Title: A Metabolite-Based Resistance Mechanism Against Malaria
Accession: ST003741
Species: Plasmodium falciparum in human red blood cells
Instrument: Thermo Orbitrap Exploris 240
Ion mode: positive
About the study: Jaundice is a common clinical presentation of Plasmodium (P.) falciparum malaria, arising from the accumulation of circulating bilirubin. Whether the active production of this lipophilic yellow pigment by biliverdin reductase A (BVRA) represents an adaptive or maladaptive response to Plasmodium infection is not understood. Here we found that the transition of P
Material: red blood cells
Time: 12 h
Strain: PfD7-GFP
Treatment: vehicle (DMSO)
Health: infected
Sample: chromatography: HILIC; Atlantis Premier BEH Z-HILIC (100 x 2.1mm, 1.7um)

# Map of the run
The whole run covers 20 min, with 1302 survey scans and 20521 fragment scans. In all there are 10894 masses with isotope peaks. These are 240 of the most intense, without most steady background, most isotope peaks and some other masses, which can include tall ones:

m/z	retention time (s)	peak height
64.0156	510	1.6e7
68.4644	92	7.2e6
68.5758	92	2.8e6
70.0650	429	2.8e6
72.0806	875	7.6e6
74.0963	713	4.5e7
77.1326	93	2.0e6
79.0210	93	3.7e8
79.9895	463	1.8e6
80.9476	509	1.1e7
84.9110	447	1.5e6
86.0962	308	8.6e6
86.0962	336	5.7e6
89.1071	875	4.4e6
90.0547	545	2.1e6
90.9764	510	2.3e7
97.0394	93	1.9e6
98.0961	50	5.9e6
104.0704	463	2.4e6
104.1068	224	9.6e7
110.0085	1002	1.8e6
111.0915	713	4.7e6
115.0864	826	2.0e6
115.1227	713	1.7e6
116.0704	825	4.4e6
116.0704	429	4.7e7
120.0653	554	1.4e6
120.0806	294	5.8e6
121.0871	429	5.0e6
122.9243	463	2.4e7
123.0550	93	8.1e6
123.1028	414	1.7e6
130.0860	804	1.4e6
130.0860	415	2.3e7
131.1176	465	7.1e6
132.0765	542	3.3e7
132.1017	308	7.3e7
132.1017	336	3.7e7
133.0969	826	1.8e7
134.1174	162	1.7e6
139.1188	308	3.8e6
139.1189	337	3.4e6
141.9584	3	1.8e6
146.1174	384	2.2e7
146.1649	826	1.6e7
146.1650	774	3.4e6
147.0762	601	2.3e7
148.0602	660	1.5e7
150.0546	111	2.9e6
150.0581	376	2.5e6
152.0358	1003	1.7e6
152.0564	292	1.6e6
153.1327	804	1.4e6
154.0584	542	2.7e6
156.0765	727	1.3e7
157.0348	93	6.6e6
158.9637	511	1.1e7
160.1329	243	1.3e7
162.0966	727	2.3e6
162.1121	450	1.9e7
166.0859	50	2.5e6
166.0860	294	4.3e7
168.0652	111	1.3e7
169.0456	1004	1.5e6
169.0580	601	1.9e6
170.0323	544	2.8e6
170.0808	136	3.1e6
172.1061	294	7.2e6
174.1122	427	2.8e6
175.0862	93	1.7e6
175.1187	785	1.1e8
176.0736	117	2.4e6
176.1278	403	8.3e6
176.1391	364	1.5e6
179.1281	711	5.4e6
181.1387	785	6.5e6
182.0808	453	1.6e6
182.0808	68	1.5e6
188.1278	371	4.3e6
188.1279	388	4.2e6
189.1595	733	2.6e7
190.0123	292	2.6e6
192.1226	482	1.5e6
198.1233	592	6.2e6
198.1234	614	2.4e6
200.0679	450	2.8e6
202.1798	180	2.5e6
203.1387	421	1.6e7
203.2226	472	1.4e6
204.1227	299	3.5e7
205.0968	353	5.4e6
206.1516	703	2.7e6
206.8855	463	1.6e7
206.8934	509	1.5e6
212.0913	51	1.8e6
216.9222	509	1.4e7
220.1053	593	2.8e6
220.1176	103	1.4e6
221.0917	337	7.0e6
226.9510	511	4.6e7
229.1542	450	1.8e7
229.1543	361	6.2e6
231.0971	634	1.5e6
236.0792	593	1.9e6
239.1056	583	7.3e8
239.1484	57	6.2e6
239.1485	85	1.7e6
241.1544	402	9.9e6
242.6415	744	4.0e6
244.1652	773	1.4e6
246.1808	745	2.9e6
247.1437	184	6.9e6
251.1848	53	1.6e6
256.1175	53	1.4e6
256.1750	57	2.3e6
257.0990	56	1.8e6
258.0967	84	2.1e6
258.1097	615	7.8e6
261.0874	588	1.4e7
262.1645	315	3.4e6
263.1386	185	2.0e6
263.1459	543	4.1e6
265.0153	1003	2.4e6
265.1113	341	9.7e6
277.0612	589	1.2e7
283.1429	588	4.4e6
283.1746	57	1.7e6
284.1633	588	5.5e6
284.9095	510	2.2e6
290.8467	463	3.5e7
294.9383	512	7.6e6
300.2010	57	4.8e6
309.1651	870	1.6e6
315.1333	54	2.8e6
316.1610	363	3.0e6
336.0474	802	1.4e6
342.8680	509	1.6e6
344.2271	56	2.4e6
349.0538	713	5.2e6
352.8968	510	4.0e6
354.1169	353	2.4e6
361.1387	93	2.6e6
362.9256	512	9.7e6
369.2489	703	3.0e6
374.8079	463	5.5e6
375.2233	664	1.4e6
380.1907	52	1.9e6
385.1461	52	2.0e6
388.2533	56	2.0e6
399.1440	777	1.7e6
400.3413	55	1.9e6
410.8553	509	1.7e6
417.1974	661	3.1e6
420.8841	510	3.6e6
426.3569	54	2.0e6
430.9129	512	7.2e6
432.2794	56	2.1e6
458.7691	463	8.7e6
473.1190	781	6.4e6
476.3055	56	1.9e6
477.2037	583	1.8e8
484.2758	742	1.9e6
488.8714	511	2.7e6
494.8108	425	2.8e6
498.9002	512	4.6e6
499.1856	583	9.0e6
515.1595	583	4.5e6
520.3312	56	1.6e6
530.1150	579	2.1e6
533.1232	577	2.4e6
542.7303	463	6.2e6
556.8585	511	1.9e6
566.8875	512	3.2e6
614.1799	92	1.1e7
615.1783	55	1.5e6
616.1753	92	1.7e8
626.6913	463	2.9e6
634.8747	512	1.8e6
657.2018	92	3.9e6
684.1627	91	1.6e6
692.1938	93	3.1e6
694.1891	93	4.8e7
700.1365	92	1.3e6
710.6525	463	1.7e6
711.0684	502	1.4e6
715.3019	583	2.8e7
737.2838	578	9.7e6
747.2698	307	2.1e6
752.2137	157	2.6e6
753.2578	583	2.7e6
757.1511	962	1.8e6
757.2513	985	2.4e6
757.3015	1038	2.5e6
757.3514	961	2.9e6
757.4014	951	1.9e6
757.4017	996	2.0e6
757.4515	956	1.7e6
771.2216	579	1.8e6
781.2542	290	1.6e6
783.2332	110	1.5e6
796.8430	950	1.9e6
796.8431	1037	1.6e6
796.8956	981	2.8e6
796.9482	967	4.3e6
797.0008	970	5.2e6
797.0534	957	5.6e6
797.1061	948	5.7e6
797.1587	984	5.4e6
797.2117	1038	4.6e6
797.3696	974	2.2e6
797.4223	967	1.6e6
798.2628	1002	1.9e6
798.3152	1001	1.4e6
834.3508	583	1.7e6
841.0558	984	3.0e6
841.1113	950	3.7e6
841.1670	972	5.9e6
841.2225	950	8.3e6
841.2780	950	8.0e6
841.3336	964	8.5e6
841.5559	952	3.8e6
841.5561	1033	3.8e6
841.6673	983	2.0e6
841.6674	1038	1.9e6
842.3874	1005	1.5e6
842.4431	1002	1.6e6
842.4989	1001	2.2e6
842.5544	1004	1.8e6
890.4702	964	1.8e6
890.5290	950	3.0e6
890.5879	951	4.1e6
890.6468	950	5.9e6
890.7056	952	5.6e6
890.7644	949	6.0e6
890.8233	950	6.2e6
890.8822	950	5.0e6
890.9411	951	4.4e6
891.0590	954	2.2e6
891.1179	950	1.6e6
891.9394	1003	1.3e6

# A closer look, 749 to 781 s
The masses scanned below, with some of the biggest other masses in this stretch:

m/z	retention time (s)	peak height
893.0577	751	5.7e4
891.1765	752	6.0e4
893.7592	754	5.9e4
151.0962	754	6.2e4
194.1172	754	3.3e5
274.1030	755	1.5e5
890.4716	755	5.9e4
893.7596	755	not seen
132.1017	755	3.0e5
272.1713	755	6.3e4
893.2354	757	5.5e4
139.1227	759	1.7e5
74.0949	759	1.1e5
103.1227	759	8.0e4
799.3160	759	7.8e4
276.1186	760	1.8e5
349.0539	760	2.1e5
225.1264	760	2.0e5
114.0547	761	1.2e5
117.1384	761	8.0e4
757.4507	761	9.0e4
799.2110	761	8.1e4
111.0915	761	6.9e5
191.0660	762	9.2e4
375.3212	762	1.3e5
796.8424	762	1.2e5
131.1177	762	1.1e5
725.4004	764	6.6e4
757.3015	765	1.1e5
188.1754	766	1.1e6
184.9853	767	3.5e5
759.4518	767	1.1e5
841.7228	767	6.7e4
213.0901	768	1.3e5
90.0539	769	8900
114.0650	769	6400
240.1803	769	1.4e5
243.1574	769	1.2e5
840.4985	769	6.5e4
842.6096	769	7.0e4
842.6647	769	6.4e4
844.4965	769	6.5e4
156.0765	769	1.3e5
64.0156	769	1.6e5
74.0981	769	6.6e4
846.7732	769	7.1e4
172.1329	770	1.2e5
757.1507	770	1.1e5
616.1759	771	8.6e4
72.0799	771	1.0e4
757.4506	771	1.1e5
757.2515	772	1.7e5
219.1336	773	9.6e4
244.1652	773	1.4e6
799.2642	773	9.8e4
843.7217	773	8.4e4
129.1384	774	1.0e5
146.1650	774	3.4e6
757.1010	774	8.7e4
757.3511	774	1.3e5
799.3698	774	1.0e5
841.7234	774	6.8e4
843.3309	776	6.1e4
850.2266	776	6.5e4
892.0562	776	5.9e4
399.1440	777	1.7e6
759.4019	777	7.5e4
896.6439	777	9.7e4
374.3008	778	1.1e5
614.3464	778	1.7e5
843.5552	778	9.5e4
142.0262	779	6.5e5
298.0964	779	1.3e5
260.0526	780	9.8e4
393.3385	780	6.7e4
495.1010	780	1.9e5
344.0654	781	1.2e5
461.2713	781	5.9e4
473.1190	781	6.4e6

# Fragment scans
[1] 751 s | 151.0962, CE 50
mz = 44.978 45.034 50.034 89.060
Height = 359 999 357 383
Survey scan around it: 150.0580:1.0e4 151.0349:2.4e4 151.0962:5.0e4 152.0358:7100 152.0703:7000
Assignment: Likely formula C6H14O4 ([M+H]+, ion C6H15O4+). Likely class: Organooxygen compounds.
Structure candidates for C6H14O4 [M+H]+, most likely first: Triethylene glycol, OCCOCCOCCO: 48% | something else: 52%
Annotated peaks: 45.034 C2H5O+ | 89.060 C4H9O2+

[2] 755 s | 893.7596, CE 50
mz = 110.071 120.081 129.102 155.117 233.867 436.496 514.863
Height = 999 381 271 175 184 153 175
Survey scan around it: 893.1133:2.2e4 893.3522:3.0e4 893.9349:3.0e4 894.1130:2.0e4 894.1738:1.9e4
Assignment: By mass alone: 129.102 C6H13N2O+, 120.081 C8H10N+, 110.071 C5H8N3+. Formula: undetermined. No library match.

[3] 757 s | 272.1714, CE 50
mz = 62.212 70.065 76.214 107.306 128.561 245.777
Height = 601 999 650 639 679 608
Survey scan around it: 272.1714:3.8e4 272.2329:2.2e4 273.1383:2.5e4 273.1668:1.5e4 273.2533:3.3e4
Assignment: Ion formula probably C11H22N5O3+. This scan alone may not settle the call. Some main peaks are unassigned, so the spectrum may be mixed.

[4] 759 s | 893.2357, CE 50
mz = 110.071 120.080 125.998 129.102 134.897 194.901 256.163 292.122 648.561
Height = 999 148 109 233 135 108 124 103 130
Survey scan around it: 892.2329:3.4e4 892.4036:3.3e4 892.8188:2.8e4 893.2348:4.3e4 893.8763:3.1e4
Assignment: By mass alone: 129.102 C6H13N2O+, 110.071 C5H8N3+. Formula: undetermined. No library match. The spectrum may be mixed.

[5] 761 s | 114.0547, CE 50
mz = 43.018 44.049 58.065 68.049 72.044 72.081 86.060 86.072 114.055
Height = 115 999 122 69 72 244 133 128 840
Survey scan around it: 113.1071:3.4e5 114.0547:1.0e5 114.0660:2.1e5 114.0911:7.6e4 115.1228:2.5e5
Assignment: Composition C5H8NO2+; not identified further. The spectrum may be mixed.
Structure candidates, most likely first: N-acetylalanine, CC(=O)NC(C)C(=O)O as [M+H-H2O]+: 27% | 1-methylpyrrole-2,4-diol, Cn1cc(O)cc1O as [M+H]+: 4% | something else: 69%
Annotated peaks: 43.018 C2H3O+ | 44.049 C2H6N+ | 58.065 C3H8N+ | 68.049 C4H6N+ | 72.044 C3H6NO+ | 86.060 C4H8NO+ | 114.055 C5H8NO2+ (precursor)

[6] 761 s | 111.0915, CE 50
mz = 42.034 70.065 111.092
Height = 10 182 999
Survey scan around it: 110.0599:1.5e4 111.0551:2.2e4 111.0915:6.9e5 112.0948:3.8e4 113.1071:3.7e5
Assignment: Composition C6H11N2+; not identified further. This scan alone may not settle the call.
Annotated peaks: 42.034 C2H4N+ | 70.065 C4H8N+ | 111.092 C6H11N2+ (precursor)

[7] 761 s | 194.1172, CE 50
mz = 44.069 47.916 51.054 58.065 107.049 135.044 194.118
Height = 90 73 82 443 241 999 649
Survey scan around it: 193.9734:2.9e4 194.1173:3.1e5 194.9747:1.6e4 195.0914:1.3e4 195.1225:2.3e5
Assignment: Precursor loses C3H9N to 135.044. By mass alone: 107.049 C7H7O+, 58.065 C3H8N+. Formula: undetermined. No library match.

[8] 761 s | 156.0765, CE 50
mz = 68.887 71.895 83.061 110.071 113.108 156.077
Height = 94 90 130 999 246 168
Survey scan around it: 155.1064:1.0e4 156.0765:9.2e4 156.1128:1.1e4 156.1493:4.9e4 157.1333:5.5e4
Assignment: Likely formula C6H9N3O2 ([M+H]+, ion C6H10N3O2+).
Structure candidates for C6H9N3O2 [M+H]+, most likely first: histidine, NC(Cc1c[nH]cn1)C(=O)O: 37% | something else: 63%
Annotated peaks: 83.061 C4H7N2+ | 110.071 C5H8N3+ | 156.077 C6H10N3O2+ (precursor)

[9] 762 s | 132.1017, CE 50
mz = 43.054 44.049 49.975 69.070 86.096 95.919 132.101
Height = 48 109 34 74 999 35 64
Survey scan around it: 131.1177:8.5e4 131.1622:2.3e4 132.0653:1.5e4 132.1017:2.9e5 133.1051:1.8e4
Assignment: [M+H]+ of C6H13NO2; probably Leucine, CC(C)CC(N)C(=O)O or a near isomer.
Annotated peaks: 43.054 C3H7+ | 44.049 C2H6N+ | 69.070 C5H9+ | 86.096 C5H12N+ | 132.101 C6H14NO2+ (precursor)

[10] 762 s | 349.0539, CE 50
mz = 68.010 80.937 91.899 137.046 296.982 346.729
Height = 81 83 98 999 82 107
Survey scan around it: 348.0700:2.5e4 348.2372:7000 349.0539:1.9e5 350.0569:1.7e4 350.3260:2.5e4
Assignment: Tentatively Inosine-5'-monophosphate, O=c1nc[nH]c2c1ncn2C1OC(COP(=O)(O)O)C(O)C1O or a related isomer (C10H13N4O8P, [M+H]+).
Structure candidates for C10H13N4O8P [M+H]+, most likely first: Inosine-5'-monophosphate, O=c1nc[nH]c2c1ncn2C1OC(COP(=O)(O)O)C(O)C1O: 34% | something else: 66%
Annotated peaks: 137.046 C5H5N4O+

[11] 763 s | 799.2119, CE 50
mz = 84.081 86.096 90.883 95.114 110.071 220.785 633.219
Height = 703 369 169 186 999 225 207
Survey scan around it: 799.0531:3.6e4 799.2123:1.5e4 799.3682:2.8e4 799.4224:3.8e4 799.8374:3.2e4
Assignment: By mass alone: 110.071 C5H8N3+, 86.096 C5H12N+, 84.081 C5H10N+. Formula: undetermined. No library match. The spectrum may be mixed.

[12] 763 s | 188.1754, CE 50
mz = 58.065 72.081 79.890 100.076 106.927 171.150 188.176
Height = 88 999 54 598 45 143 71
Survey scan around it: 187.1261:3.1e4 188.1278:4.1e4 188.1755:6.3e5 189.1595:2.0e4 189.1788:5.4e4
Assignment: Tentatively N1-Acetylspermidine, CC(=O)NCCCNCCCCN (C9H21N3O, [M+H]+).
Structure candidates for C9H21N3O [M+H]+, most likely first: N1-Acetylspermidine, CC(=O)NCCCNCCCCN: 51% | N8-Acetylspermidine, CC(=O)NCCCCNCCCN: 6% | something else: 43%
Annotated peaks: 58.065 C3H8N+ | 72.081 C4H10N+ | 100.076 C5H10NO+ | 171.150 C9H19N2O+ | 188.176 C9H22N3O+ (precursor)

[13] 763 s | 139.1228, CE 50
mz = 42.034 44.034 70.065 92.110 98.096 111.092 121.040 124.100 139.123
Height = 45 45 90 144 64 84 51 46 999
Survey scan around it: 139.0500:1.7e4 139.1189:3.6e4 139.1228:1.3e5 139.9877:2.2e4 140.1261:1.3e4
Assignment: Composition C8H15N2+; not identified further.
Annotated peaks: 42.034 C2H4N+ | 70.065 C4H8N+ | 98.096 C6H12N+ | 111.092 C6H11N2+ | 139.123 C8H15N2+ (precursor)

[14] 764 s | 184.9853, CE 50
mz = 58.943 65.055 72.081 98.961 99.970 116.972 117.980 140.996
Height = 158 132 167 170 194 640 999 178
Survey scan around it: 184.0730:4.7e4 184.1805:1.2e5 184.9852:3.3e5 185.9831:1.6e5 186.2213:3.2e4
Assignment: Reads as inorganic or metal-containing ion.

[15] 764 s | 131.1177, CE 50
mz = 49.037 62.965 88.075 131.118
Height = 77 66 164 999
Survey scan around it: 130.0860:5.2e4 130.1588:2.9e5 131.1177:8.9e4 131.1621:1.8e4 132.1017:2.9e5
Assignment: Likely formula C6H14N2O ([M+H]+, ion C6H15N2O+).
Annotated peaks: 88.075 C4H10NO+ | 131.118 C6H15N2O+ (precursor)

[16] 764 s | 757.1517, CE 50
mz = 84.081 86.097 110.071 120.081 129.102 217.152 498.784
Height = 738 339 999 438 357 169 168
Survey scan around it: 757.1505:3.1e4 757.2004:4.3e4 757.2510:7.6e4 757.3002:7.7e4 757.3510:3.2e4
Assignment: By mass alone: 129.102 C6H13N2O+, 120.081 C8H10N+, 110.071 C5H8N3+, 86.097 C5H12N+, 84.081 C5H10N+. Formula: undetermined. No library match. The spectrum may be mixed.

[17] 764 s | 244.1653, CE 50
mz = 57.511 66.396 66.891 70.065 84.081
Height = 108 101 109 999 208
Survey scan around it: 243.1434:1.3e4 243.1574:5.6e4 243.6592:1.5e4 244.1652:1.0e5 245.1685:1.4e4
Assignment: Ion formula probably C11H22N3O3+.
Structure candidates for C11H21N3O3 [M+H]+, most likely first: prolyllysine, NCCCCC(NC(=O)C1CCCN1)C(=O)O: 28% | something else: 72%
Annotated peaks: 70.065 C4H8N+ | 84.081 C5H10N+

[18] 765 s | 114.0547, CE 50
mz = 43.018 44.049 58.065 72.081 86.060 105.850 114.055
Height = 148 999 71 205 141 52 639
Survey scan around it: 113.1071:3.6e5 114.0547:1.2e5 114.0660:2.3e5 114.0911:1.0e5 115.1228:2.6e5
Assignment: Composition C5H8NO2+; not identified further. The spectrum may be mixed.
Structure candidates, most likely first: N-acetylalanine, CC(=O)NC(C)C(=O)O as [M+H-H2O]+: 27% | 1-methylpyrrole-2,4-diol, Cn1cc(O)cc1O as [M+H]+: 4% | something else: 69%
Annotated peaks: 43.018 C2H3O+ | 44.049 C2H6N+ | 58.065 C3H8N+ | 86.060 C4H8NO+ | 114.055 C5H8NO2+ (precursor)

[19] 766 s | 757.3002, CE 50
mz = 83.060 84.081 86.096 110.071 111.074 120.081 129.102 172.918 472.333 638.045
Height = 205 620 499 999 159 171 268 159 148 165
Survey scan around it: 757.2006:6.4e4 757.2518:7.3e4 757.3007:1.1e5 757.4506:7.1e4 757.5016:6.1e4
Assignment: By mass alone: 129.102 C6H13N2O+, 110.071 C5H8N3+, 86.096 C5H12N+, 84.081 C5H10N+, 83.060 C4H7N2+. Formula: undetermined. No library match. The spectrum may be mixed.

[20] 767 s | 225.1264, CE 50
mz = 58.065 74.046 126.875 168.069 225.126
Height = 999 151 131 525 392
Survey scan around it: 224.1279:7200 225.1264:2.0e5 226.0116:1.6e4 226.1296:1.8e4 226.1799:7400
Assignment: Ion formula probably C8H21N2O3S+.
Annotated peaks: 58.065 C3H8N+ | 168.069 C5H14NO3S+ | 225.126 C8H21N2O3S+ (precursor)

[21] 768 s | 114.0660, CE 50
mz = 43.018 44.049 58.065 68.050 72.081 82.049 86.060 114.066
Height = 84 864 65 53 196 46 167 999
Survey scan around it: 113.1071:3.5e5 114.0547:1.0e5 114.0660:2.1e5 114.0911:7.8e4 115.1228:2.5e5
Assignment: [M+H]+ of C4H7N3O, probably Creatinine, CN1CC(=O)NC1=N. The spectrum may be mixed.
Structure candidates for C4H7N3O [M+H]+, most likely first: Creatinine, CN1CC(=O)NC1=N: 86% | something else: 14%
Annotated peaks: 43.018 C2H3O+ | 44.049 C2H6N+ | 58.065 C3H8N+ | 114.066 C4H8N3O+ (precursor)

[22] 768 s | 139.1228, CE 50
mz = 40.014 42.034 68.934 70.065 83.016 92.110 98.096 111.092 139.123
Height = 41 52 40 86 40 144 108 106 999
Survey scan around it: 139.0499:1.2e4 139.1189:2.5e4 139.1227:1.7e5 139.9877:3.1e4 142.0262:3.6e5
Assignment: Composition C8H15N2+; not identified further.
Annotated peaks: 42.034 C2H4N+ | 70.065 C4H8N+ | 98.096 C6H12N+ | 111.092 C6H11N2+ | 139.123 C8H15N2+ (precursor)

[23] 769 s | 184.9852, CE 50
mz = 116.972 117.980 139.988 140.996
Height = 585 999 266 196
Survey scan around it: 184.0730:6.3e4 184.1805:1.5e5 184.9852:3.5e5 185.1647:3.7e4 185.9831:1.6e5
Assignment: Reads as inorganic or metal-containing ion.

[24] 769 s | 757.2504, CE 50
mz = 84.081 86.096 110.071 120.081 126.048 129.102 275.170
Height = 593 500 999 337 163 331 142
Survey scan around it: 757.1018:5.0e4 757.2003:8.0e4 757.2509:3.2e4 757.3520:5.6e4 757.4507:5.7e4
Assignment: By mass alone: 129.102 C6H13N2O+, 120.081 C8H10N+, 110.071 C5H8N3+, 86.096 C5H12N+, 84.081 C5H10N+. Formula: undetermined. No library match. The spectrum may be mixed.

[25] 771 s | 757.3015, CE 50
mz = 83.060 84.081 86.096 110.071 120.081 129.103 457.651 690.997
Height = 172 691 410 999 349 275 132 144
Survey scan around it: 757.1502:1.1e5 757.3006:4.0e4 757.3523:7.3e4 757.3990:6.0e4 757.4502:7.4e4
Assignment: By mass alone: 129.103 C6H13N2O+, 110.071 C5H8N3+, 86.096 C5H12N+, 84.081 C5H10N+, 83.060 C4H7N2+. Formula: undetermined. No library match. The spectrum may be mixed.

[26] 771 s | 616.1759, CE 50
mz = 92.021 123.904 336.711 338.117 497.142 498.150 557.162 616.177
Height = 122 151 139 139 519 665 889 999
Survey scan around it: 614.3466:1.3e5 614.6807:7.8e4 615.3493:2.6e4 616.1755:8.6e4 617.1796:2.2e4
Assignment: Tentative formulas, best first: C28H30N3O13+ 0.28. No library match.

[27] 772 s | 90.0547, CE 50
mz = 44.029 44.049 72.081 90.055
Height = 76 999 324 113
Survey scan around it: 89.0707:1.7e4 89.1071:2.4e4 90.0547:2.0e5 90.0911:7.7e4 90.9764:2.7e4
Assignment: Likely formula C3H7NO2 ([M+H]+, ion C3H8NO2+).
Annotated peaks: 44.049 C2H6N+ | 90.055 C3H8NO2+ (precursor)

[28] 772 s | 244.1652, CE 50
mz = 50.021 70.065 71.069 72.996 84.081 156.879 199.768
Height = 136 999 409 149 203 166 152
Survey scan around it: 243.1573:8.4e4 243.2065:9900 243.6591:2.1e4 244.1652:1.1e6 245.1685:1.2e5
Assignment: Likely formula C11H21N3O3 ([M+H]+, ion C11H22N3O3+). This scan alone may not settle the call.
Structure candidates for C11H21N3O3 [M+H]+, most likely first: N6-Prolyl-Lysine, NC(CCCCNC(=O)C1CCCN1)C(=O)O: 9% | prolyllysine, NCCCCC(NC(=O)C1CCCN1)C(=O)O: 6% | something else: 85%
Annotated peaks: 70.065 C4H8N+ | 84.081 C5H10N+

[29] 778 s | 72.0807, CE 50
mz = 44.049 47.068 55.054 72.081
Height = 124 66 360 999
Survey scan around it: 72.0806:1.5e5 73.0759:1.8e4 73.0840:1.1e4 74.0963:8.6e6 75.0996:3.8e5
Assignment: Likely formula C4H9N ([M+H]+, ion C4H10N+).
Structure candidates for C4H9N [M+H]+, most likely first: Pyrrolidine, C1CCNC1: 18% | N-methylprop-1-en-2-amine, C=C(C)NC: 3% | but-1-en-2-amine, C=C(N)CC: 3% | something else: 76%
Annotated peaks: 44.049 C2H6N+ | 55.054 C4H7+ | 72.081 C4H10N+ (precursor)

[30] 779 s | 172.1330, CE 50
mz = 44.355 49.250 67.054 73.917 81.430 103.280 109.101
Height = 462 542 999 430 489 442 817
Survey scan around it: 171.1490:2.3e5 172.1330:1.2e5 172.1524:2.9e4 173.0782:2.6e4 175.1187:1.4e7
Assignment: Composition C9H18NO2+; not identified further. Some main peaks are unassigned, so the spectrum may be mixed.

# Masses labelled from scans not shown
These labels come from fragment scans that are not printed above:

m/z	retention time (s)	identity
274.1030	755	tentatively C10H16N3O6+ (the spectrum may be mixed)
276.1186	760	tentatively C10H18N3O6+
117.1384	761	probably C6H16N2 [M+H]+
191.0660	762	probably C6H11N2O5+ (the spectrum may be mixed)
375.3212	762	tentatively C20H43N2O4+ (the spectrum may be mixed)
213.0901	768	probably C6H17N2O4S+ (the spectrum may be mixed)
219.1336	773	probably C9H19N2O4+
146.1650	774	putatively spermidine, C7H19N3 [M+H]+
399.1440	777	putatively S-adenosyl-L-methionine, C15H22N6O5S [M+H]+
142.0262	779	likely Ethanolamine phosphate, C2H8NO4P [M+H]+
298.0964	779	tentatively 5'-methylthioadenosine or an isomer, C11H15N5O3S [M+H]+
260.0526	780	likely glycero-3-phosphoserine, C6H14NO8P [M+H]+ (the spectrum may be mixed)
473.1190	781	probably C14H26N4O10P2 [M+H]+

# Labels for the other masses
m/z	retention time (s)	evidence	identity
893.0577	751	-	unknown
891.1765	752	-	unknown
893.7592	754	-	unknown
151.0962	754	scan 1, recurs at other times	probably C6H14O4 [M+H]+ (perhaps background, or a peak's tail)
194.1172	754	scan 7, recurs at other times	unknown (perhaps background, or a peak's tail)
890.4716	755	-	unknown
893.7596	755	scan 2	unknown
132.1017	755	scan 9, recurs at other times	likely Leucine or an isomer, C6H13NO2 [M+H]+ (perhaps background, or a peak's tail)
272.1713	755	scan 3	tentatively C11H22N5O3+ (the spectrum may be mixed)
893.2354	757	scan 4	unknown
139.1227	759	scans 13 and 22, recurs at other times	C8H15N2+ (perhaps background, or a peak's tail)
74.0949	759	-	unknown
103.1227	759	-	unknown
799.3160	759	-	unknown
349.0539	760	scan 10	tentatively Inosine-5'-monophosphate or an isomer, C10H13N4O8P [M+H]+
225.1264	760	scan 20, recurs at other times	tentatively C8H21N2O3S+ (perhaps background, or a peak's tail)
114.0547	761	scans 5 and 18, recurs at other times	C5H8NO2+ (the spectrum may be mixed) (perhaps background, or a peak's tail)
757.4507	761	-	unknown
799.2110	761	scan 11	unknown
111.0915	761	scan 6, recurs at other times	probably C6H11N2+ (perhaps background, or a peak's tail)
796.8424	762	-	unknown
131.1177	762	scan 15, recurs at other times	probably C6H14N2O [M+H]+ (perhaps background, or a peak's tail)
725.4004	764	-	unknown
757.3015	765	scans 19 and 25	unknown
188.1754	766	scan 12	tentatively N1-Acetylspermidine, C9H21N3O [M+H]+
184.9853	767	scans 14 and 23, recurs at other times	probably an inorganic or metal-containing ion (perhaps background, or a peak's tail)
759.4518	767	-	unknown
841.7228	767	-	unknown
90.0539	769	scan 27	probably C3H7NO2 [M+H]+
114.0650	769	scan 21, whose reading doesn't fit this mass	unknown
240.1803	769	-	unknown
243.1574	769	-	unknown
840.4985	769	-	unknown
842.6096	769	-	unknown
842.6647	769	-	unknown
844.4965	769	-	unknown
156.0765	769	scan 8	probably C6H9N3O2 [M+H]+
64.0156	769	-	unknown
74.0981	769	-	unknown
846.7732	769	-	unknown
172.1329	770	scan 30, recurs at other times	probably C9H18NO2+ (the spectrum may be mixed) (perhaps background, or a peak's tail)
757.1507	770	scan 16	unknown
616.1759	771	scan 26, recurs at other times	unknown (perhaps background, or a peak's tail)
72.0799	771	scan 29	probably C4H9N [M+H]+
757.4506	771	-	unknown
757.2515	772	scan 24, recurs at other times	unknown (perhaps background, or a peak's tail)
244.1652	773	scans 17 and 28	probably C11H21N3O3 [M+H]+
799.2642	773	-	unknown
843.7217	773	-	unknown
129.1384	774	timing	probably [M+H-NH3]+ of the molecule that gives 146.1650 (putatively spermidine)
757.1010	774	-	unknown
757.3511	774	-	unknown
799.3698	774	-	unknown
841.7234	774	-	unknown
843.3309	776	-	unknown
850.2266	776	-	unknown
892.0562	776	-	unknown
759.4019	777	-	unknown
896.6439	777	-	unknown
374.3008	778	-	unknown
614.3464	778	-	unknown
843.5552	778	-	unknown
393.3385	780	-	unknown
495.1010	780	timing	probably [M+Na]+ of the molecule that gives 473.1190 (C14H26N4O10P2)
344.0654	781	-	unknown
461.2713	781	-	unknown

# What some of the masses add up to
- At 774 s, 2 masses probably come from one molecule, putatively spermidine (C7H19N3): 146.1650 [M+H]+ and 129.1384 [M+H-NH3]+.
- At 781 s, 2 masses probably come from one molecule, C14H26N4O10P2: 473.1190 [M+H]+ and 495.1010 [M+Na]+.